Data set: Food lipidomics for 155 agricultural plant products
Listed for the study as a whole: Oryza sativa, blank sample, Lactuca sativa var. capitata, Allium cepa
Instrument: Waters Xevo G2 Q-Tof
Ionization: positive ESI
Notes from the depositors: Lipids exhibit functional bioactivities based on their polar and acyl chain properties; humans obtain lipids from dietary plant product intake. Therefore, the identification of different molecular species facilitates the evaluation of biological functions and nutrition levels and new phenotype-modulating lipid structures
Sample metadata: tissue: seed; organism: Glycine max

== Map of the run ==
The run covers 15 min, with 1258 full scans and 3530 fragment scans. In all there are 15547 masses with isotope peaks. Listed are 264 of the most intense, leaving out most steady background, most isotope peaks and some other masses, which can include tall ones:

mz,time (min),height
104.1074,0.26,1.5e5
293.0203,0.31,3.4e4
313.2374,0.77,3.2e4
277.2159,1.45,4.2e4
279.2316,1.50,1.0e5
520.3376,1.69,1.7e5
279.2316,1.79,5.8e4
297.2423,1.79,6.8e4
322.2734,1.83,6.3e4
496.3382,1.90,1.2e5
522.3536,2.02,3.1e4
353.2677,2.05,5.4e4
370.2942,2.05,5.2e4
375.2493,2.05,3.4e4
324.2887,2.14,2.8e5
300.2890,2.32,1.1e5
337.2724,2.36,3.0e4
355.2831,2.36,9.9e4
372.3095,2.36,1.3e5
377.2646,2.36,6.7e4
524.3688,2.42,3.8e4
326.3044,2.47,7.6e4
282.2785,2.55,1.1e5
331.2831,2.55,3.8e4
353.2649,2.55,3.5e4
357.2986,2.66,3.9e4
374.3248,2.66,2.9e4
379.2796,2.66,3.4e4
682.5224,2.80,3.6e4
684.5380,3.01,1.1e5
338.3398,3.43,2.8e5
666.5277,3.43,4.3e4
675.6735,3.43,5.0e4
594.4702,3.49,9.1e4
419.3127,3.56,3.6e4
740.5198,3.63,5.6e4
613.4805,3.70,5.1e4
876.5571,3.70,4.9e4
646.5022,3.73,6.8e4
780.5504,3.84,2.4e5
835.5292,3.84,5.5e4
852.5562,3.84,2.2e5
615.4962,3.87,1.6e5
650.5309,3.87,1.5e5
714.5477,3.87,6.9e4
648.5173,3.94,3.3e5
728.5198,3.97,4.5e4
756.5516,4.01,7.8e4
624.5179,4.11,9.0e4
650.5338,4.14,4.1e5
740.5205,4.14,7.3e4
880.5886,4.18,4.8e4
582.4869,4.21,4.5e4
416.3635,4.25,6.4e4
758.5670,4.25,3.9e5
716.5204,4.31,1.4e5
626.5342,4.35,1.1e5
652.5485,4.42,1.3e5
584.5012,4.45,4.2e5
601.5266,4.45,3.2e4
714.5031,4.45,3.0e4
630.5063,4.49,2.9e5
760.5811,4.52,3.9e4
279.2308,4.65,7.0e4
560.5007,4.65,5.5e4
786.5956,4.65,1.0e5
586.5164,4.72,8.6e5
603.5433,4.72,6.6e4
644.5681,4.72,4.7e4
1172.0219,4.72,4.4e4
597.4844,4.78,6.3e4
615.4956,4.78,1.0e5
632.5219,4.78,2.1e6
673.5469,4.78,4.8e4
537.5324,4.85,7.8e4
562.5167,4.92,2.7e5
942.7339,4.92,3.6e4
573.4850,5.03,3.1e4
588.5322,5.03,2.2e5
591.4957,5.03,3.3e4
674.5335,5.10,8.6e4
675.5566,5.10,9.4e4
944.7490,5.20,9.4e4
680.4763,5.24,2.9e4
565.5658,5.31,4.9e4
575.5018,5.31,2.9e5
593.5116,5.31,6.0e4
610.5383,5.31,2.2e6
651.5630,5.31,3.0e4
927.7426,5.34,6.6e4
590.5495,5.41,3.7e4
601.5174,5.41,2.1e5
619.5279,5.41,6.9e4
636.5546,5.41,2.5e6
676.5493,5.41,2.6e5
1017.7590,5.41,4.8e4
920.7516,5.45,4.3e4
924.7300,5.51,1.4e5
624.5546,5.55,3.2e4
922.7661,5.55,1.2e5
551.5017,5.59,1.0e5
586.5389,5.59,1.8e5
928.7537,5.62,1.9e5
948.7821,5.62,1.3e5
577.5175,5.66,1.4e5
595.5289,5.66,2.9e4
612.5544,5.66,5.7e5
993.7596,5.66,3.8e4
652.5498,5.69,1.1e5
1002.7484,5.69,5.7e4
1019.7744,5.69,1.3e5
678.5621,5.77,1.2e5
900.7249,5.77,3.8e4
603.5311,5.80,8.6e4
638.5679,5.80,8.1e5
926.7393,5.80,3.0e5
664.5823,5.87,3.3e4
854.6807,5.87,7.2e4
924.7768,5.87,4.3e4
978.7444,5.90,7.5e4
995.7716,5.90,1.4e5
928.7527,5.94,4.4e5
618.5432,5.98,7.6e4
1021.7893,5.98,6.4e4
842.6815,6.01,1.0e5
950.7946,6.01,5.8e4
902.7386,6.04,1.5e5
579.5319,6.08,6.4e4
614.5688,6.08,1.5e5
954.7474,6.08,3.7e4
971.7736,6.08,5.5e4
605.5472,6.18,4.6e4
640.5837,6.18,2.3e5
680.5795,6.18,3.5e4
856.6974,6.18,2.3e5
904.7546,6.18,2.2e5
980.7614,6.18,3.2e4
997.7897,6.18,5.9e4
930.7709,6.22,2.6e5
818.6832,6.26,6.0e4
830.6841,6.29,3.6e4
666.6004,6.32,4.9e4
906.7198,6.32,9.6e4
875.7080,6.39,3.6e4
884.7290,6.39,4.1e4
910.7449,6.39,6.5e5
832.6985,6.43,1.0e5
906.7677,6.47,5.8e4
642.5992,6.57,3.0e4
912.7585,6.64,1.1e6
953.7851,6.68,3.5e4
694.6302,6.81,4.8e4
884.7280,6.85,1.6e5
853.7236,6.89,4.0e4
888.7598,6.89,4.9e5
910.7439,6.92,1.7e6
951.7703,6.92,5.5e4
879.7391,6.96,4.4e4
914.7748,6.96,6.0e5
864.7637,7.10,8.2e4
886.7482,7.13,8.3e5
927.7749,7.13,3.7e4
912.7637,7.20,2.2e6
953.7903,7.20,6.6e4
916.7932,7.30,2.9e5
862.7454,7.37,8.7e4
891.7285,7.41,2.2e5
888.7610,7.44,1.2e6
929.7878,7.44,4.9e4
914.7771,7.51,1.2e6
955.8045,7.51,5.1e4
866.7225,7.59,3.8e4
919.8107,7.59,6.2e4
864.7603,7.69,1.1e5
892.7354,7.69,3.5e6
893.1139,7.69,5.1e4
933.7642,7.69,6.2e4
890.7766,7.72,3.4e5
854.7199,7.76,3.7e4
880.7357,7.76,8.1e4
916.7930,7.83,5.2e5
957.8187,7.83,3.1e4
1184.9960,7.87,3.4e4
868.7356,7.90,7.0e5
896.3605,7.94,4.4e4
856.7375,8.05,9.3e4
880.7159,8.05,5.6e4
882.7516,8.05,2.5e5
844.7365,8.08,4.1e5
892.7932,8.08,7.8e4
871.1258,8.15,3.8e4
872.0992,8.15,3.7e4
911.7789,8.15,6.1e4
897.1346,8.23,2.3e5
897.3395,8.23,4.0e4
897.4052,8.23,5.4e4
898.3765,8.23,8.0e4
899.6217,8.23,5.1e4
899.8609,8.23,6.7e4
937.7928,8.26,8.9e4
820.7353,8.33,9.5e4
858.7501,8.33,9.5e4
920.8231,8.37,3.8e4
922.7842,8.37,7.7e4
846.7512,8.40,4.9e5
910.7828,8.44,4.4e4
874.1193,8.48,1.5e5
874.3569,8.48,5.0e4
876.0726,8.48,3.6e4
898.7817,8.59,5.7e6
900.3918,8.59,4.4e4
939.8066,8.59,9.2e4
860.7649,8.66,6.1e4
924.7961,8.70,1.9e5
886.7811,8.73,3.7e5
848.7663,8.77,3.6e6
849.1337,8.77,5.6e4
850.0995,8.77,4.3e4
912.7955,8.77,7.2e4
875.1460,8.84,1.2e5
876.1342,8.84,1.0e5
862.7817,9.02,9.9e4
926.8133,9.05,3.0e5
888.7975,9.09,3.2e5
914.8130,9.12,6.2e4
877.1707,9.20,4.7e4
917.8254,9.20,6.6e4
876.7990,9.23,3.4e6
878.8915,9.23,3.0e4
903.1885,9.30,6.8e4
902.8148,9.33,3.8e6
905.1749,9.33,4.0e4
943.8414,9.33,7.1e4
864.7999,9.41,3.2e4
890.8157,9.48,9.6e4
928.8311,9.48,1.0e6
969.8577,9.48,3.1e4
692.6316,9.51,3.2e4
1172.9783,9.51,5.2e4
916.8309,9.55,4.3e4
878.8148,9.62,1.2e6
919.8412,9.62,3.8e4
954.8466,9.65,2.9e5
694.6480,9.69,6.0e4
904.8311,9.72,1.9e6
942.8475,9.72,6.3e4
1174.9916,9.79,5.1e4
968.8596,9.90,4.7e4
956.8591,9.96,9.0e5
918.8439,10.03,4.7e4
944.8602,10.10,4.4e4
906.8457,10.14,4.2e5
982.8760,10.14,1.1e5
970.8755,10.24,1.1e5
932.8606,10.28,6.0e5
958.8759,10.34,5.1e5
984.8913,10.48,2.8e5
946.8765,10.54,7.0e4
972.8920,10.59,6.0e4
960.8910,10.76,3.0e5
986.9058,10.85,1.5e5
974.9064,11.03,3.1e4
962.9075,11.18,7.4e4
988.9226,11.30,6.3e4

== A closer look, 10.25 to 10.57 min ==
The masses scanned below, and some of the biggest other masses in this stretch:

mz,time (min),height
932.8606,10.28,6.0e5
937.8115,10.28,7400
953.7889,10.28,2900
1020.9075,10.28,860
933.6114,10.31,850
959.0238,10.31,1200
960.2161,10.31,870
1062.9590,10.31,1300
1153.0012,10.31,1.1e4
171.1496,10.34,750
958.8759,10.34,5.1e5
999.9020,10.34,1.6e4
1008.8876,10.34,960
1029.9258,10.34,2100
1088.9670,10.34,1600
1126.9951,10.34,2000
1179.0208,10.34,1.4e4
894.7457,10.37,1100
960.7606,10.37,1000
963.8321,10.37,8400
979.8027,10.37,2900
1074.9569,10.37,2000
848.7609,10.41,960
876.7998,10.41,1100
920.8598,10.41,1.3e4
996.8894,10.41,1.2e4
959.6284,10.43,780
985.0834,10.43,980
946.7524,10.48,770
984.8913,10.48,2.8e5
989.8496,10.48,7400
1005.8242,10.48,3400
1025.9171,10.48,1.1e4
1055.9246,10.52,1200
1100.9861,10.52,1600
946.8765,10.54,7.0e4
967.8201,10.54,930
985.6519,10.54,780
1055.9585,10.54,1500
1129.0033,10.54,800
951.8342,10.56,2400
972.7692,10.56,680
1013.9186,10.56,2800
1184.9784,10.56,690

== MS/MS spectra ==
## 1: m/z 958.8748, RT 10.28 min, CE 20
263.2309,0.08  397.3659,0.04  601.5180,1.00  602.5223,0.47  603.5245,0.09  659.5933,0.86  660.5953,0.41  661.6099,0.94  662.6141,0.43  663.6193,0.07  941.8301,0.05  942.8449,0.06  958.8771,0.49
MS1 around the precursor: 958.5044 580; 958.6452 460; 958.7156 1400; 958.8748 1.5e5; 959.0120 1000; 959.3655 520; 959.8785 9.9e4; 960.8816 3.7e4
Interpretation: Ion formula C61H116NO6+; adduct and structure open. Estimated probability 1.00.
Peaks: 397.3659 C25H49O3+ | 601.5180 C39H69O4+ | 659.5933 C43H79O4+ | 661.6099 C43H81O4+ | 942.8449 C60H112NO6+ loss of CH4 | 958.8771 C61H116NO6+ (precursor)

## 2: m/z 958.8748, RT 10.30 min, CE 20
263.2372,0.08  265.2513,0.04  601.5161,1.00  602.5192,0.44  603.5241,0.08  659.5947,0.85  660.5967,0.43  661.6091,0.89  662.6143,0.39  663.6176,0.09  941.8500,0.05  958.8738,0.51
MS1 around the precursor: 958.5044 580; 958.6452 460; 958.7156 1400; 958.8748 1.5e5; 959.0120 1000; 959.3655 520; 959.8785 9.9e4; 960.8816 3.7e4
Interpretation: Ion formula C61H116NO6+; adduct and structure open. Estimated probability 1.00.
Peaks: 263.2372 C18H31O+ | 265.2513 C18H33O+ | 601.5161 C39H69O4+ | 659.5947 C43H79O4+ | 660.5967 C42H78NO4+ | 661.6091 C43H81O4+ | 941.8500 C61H113O6+ loss of NH3 | 958.8738 C61H116NO6+ (precursor)

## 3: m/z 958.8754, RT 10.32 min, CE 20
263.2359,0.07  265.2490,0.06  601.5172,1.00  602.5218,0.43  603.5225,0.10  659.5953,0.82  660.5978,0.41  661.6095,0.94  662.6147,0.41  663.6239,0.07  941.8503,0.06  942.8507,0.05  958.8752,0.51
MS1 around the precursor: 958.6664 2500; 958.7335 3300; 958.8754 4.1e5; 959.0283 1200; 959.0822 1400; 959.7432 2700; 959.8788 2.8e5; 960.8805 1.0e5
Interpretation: Lipid: TG 58:3 (C61H112O6, [M+NH4]+).
Peaks: 263.2359 C18H31O+ | 601.5172 C39H69O4+ | 659.5953 C43H79O4+ | 661.6095 C43H81O4+ | 941.8503 C61H113O6+ loss of NH3 | 942.8507 C60H112NO6+ loss of CH4 | 958.8752 C61H116NO6+ (precursor)

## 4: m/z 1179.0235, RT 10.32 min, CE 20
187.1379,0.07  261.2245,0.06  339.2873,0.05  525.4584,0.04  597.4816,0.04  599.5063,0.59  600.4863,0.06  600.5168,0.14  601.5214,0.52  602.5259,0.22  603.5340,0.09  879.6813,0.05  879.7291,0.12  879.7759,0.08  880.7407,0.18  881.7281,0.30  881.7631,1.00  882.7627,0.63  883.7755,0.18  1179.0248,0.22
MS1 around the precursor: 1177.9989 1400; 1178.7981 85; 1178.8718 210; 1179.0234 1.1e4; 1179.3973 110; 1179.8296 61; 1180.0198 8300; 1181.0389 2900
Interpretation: Ion formula probably C75H136NO8+. This spectrum alone may not be enough to confirm it. Estimated probability 0.53.
Peaks: 879.7291 C56H97NO6+• | 879.7759 C58H103O5+ | 880.7407 C56H98NO6+ | 881.7281 C56H97O7+ | 881.7631 C57H101O6+ | 882.7627 C57H102O6+• | 883.7755 C57H103O6+ | 1179.0248 C75H136NO8+ (precursor)

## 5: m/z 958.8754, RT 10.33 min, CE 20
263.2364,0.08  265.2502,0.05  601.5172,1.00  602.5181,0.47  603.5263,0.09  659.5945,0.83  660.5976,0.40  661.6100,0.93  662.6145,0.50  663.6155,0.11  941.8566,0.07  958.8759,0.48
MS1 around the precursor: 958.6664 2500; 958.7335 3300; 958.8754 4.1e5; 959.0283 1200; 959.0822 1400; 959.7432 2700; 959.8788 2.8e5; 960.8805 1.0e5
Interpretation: Ion formula C61H116NO6+; adduct and structure open. Estimated probability 1.00.
Peaks: 263.2364 C18H31O+ | 601.5172 C39H69O4+ | 659.5945 C43H79O4+ | 661.6100 C43H81O4+ | 941.8566 C61H113O6+ loss of NH3 | 958.8759 C61H116NO6+ (precursor)

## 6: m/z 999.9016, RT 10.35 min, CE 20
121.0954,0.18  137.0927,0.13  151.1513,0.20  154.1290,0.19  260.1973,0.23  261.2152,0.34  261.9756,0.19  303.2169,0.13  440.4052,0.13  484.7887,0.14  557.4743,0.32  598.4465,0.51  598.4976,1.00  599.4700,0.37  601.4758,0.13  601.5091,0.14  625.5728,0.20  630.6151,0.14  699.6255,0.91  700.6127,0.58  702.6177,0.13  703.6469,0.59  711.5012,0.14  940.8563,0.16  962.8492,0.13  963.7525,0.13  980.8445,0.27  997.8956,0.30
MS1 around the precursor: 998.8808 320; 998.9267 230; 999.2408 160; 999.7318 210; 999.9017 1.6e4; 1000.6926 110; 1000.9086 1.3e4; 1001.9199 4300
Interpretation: Ion formula C63H119N2O6+; adduct and structure open. Another ion of the same compound would help confirm this. Estimated probability 0.98.
Peaks: 137.0927 C4H13N2O3+ | 303.2169 C16H31O5+ | 557.4743 C33H65O6+ | 598.4976 C39H66O4+• | 601.5091 C38H67NO4+• | 625.5728 C39H77O5+ | 630.6151 C42H80NO2+ | 700.6127 C44H80N2O4+• | 703.6469 C45H85NO4+• | 940.8563 C60H112N2O5+•

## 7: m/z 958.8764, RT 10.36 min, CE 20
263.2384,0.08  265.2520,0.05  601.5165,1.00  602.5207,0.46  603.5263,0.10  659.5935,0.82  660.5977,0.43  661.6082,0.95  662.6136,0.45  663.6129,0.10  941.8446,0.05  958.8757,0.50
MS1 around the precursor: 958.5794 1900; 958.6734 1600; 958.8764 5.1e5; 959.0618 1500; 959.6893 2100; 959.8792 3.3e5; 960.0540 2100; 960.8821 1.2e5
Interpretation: [M+NH4]+ of TG 58:3, C61H112O6 (rule-based lipid annotation).
Peaks: 263.2384 C18H31O+ | 265.2520 C18H33O+ | 601.5165 C39H69O4+ | 659.5935 C43H79O4+ | 958.8757 C61H116NO6+ (precursor)

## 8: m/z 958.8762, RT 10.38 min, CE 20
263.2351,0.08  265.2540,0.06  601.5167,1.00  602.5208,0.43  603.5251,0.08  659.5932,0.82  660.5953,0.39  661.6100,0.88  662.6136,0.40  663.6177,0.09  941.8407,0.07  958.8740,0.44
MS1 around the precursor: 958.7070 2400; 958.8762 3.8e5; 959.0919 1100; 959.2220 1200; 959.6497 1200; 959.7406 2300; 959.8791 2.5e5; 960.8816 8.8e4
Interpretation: Ion formula C61H116NO6+; adduct and structure open. Estimated probability 1.00.
Peaks: 265.2540 C18H33O+ | 601.5167 C39H69O4+ | 661.6100 C43H81O4+ | 958.8740 C61H116NO6+ (precursor)

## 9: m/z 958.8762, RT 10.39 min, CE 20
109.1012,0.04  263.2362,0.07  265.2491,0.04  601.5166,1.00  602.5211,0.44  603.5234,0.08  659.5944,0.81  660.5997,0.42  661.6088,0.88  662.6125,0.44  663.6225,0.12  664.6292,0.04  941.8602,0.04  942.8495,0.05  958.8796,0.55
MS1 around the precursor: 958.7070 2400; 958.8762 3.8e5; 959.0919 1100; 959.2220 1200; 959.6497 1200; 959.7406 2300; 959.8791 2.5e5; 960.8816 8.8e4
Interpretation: triacylglycerol; TG 58:3; C61H112O6; [M+NH4]+. Sum composition; the individual chains are not resolved.
Peaks: 109.1012 C8H13+ | 263.2362 C18H31O+ | 601.5166 C39H69O4+ | 659.5944 C43H79O4+ | 942.8495 C60H112NO6+ loss of CH4 | 958.8796 C61H116NO6+ (precursor)

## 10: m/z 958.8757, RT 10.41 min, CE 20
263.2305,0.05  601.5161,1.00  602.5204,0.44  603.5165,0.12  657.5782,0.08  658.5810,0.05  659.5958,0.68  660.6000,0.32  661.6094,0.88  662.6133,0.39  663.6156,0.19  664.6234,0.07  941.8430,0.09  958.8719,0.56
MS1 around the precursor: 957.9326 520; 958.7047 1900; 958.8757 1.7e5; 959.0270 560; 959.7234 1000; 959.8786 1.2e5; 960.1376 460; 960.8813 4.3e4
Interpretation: Lipid: TG 58:3 (C61H112O6, [M+NH4]+). Only the total of carbons and double bonds is known.
Peaks: 601.5161 C39H69O4+ | 657.5782 C43H77O4+ | 658.5810 C42H76NO4+ | 659.5958 C43H79O4+ | 661.6094 C43H81O4+ | 664.6234 C42H82NO4+ | 958.8719 C61H116NO6+ (precursor)

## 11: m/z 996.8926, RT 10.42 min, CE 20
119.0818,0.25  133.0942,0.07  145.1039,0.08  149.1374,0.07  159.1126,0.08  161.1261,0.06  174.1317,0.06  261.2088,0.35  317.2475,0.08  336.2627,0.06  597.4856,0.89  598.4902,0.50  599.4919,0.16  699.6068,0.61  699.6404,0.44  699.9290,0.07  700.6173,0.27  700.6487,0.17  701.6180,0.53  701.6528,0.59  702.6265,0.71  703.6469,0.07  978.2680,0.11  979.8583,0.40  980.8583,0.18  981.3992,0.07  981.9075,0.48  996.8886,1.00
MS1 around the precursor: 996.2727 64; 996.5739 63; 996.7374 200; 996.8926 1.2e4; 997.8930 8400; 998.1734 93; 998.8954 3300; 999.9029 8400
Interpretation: Ion formula C64H118NO6+; adduct and structure open.

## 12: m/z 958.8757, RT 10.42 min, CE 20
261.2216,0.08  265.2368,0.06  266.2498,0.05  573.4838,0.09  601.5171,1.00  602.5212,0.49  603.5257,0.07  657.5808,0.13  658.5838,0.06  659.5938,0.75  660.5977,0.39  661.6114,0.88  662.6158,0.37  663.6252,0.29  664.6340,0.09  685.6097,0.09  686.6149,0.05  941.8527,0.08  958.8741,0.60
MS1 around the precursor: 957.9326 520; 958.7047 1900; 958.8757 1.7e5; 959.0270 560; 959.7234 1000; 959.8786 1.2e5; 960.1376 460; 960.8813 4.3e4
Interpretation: triacylglycerol; TG 58:3; C61H112O6; [M+NH4]+.
Peaks: 261.2216 C18H29O+ | 601.5171 C39H69O4+ | 657.5808 C43H77O4+ | 659.5938 C43H79O4+ | 661.6114 C43H81O4+ | 663.6252 C43H83O4+ | 685.6097 C45H81O4+ | 941.8527 C61H113O6+ loss of NH3 | 958.8741 C61H116NO6+ (precursor)

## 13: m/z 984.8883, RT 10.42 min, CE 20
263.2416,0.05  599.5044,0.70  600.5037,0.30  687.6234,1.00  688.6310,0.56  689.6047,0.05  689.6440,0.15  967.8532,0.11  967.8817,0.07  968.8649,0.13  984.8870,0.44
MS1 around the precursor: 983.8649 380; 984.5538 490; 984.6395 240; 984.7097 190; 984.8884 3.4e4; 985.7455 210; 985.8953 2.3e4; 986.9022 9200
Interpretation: [M+NH4]+ of TG 60:4, C63H114O6 (rule-based lipid annotation).
Peaks: 599.5044 C39H67O4+ | 689.6047 C44H81O5+ | 689.6440 C45H85O4+ | 968.8649 C62H114NO6+ loss of CH4 | 984.8870 C63H118NO6+ (precursor)

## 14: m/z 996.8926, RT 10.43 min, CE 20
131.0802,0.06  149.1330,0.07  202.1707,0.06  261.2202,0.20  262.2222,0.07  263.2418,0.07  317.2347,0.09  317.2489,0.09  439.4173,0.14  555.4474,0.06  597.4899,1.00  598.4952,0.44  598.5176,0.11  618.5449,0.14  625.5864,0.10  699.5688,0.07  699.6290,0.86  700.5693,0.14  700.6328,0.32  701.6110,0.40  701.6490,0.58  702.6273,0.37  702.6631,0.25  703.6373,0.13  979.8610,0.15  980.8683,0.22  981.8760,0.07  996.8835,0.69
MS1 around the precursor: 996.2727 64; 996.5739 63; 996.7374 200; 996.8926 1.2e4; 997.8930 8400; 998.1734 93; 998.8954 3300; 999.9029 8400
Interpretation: Level 4: C64H118NO6+.
Peaks: 149.1330 C11H17+ | 261.2202 C18H29O+ | 317.2489 C21H33O2+ | 597.4899 C39H65O4+ | 598.5176 C39H68NO3+ | 618.5449 C39H72NO4+ | 699.6290 C46H83O4+ | 701.6110 C45H81O5+ | 702.6631 C42H88NO6+ | 980.8683 C63H114NO6+ loss of CH4

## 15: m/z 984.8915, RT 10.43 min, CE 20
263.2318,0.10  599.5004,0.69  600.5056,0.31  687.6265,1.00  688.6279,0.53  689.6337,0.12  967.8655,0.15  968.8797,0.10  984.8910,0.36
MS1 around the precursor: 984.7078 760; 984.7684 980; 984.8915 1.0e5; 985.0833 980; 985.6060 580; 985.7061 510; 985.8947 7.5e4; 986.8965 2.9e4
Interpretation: Ion formula C63H118NO6+; adduct and structure open. Estimated probability 1.00.
Peaks: 599.5004 C39H67O4+ | 687.6265 C45H83O4+ | 688.6279 C44H82NO4+ | 967.8655 C63H115O6+ loss of NH3 | 984.8910 C63H118NO6+ (precursor)

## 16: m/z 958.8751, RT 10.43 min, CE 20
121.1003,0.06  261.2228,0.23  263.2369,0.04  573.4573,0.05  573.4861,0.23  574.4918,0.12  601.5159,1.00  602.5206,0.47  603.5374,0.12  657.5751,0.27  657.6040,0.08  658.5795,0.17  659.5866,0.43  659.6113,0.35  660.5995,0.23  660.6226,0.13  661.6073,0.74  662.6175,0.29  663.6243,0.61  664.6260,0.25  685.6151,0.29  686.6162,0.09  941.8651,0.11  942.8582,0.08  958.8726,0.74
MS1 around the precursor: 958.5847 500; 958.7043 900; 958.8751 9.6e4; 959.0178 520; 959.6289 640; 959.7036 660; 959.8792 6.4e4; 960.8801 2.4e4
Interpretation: Formula only (level 4): ion C61H116NO6+; adduct uncertain.
Peaks: 261.2228 C18H29O+ | 263.2369 C18H31O+ | 573.4861 C37H65O4+ | 601.5159 C39H69O4+ | 603.5374 C39H71O4+ | 657.6040 C40H81O6+ | 658.5795 C42H76NO4+ | 659.5866 C42H77NO4+• | 685.6151 C45H81O4+ | 958.8726 C61H116NO6+ (precursor)

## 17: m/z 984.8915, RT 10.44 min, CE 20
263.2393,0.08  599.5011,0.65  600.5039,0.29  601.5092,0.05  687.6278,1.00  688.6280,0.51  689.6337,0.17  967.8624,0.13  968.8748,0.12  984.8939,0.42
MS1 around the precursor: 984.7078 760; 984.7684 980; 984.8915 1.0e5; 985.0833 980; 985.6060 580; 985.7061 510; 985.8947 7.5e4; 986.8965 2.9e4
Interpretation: Ion formula C63H118NO6+; adduct and structure open. Estimated probability 1.00.
Peaks: 599.5011 C39H67O4+ | 687.6278 C45H83O4+ | 688.6280 C44H82NO4+ | 968.8748 C63H116O6+• | 984.8939 C63H118NO6+ (precursor)

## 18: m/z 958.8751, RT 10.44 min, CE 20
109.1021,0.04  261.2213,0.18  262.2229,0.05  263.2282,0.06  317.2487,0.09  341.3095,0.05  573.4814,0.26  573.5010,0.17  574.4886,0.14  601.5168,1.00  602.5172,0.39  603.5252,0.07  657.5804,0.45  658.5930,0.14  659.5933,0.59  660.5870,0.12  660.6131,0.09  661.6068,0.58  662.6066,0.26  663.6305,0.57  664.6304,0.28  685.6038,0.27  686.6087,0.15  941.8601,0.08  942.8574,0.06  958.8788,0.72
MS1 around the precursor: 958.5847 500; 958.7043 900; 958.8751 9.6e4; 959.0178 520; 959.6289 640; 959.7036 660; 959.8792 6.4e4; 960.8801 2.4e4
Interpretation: Ion formula C61H116NO6+; adduct and structure open. Estimated probability 0.99. Class: Glycerolipids.
Peaks: 109.1021 C8H13+ | 261.2213 C18H29O+ | 317.2487 C21H33O2+ | 601.5168 C39H69O4+ | 657.5804 C43H77O4+ | 658.5930 C43H78O4+• | 659.5933 C43H79O4+ | 660.6131 C39H82NO6+ | 662.6066 C42H80NO4+ | 663.6305 C43H83O4+ | 685.6038 C44H79NO4+• | 686.6087 C44H80NO4+ | 958.8788 C61H116NO6+ (precursor)

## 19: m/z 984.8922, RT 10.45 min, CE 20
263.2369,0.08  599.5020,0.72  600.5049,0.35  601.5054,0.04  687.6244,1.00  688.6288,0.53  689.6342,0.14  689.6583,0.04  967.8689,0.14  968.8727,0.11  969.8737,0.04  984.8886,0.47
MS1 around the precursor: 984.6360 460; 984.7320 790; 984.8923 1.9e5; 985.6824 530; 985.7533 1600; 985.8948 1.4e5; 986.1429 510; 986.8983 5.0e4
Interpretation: [M+NH4]+ of TG 60:4, C63H114O6 (rule-based lipid annotation). Sum composition; the individual chains are not resolved.
Peaks: 263.2369 C18H31O+ | 599.5020 C39H67O4+ | 687.6244 C45H83O4+ | 967.8689 C63H115O6+ loss of NH3 | 968.8727 C63H116O6+• | 984.8886 C63H118NO6+ (precursor)

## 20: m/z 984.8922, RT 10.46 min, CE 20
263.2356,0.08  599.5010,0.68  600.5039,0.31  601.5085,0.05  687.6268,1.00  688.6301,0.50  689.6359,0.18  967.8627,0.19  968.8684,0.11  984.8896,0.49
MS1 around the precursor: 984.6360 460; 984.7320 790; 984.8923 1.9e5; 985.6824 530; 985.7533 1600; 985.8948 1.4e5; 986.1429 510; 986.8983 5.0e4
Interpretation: [M+NH4]+ of TG 60:4, C63H114O6 (rule-based lipid annotation).
Peaks: 263.2356 C18H31O+ | 599.5010 C39H67O4+ | 687.6268 C45H83O4+ | 968.8684 C62H114NO6+ loss of CH4 | 984.8896 C63H118NO6+ (precursor)

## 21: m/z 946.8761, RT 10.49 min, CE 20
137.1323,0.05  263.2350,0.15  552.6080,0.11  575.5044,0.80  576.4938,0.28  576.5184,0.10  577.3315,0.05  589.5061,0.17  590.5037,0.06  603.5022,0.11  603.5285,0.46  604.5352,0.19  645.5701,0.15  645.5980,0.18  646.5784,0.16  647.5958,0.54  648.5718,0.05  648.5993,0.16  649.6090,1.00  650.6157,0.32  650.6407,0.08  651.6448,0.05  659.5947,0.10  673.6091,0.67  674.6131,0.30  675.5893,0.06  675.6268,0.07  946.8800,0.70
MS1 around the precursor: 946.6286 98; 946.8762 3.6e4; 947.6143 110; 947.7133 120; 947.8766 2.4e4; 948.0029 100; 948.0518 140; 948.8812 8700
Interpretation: triacylglycerol; TG 57:2; C60H112O6; [M+NH4]+. Sum composition; the individual chains are not resolved.
Peaks: 137.1323 C10H17+ | 552.6080 C37H78NO+ | 575.5044 C37H67O4+ | 576.5184 C33H70NO6+ | 589.5061 C37H67NO4+• | 645.5701 C41H75NO4+• | 646.5784 C41H76NO4+ | 647.5958 C42H79O4+ | 649.6090 C42H81O4+ | 650.6407 C42H84NO3+ | 659.5947 C43H79O4+ | 673.6091 C44H81O4+ | 675.5893 C43H79O5+ | 675.6268 C44H83O4+ | 946.8800 C60H116NO6+ (precursor)

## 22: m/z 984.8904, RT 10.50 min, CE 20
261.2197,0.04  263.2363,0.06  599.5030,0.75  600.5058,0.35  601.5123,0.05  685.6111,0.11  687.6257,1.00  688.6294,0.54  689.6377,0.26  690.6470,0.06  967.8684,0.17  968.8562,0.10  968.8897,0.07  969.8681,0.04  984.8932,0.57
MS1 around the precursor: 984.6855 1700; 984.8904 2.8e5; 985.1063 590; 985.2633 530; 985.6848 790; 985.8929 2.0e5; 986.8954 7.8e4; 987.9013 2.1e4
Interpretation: Lipid: TG 60:4 (C63H114O6, [M+NH4]+). Only the total of carbons and double bonds is known.
Peaks: 261.2197 C18H29O+ | 263.2363 C18H31O+ | 599.5030 C39H67O4+ | 685.6111 C45H81O4+ | 687.6257 C45H83O4+ | 967.8684 C63H115O6+ loss of NH3 | 984.8932 C63H118NO6+ (precursor)

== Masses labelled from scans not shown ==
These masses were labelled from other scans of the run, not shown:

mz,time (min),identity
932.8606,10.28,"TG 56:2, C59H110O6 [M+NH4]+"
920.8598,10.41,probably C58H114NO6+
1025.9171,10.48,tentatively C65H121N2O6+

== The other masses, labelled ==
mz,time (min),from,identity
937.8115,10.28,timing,probably [M+Na]+ of the molecule that gives 932.8606 (TG 56:2)
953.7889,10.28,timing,probably [M+K]+ of the molecule that gives 932.8606 (TG 56:2)
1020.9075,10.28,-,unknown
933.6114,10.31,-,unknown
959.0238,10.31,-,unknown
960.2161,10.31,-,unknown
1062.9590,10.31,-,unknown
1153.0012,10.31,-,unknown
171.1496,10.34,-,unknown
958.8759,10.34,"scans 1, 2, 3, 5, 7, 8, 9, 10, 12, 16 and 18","TG 58:3, C61H112O6 [M+NH4]+"
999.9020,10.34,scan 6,probably C63H119N2O6+
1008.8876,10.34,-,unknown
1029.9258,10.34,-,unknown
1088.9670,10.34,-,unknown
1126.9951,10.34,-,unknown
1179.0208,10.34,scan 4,tentatively C75H136NO8+
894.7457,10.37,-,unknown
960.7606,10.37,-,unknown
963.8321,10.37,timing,probably [M+Na]+ of the molecule that gives 958.8759 (TG 58:3)
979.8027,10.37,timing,probably [M+K]+ of the molecule that gives 958.8759 (TG 58:3)
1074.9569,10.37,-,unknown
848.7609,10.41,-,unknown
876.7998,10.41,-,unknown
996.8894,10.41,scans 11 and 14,probably C64H118NO6+
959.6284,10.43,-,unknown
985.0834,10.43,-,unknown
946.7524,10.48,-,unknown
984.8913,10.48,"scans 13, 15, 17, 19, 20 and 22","TG 60:4, C63H114O6 [M+NH4]+"
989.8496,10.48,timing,probably [M+Na]+ of the molecule that gives 984.8913 (TG 60:4)
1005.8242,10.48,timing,probably [M+K]+ of the molecule that gives 984.8913 (TG 60:4)
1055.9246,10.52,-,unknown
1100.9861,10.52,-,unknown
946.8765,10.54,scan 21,"TG 57:2, C60H112O6 [M+NH4]+"
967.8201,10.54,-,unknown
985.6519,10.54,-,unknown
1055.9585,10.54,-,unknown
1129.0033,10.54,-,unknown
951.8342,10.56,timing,probably [M+Na]+ of the molecule that gives 946.8765 (TG 57:2)
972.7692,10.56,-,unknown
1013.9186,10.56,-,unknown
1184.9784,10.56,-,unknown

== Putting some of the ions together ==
- At 10.28 min, 3 masses probably come from one molecule, TG 56:2 (C59H110O6): 932.8606 [M+NH4]+, 937.8115 [M+Na]+ and 953.7889 [M+K]+.
- At 10.34 min, 3 masses probably come from one molecule, TG 58:3 (C61H112O6): 958.8759 [M+NH4]+, 963.8321 [M+Na]+ and 979.8027 [M+K]+.
- At 10.48 min, 3 masses probably come from one molecule, TG 60:4 (C63H114O6): 984.8913 [M+NH4]+, 989.8496 [M+Na]+ and 1005.8242 [M+K]+.
- At 10.54 min, 2 masses probably come from one molecule, TG 57:2 (C60H112O6): 946.8765 [M+NH4]+ and 951.8342 [M+Na]+.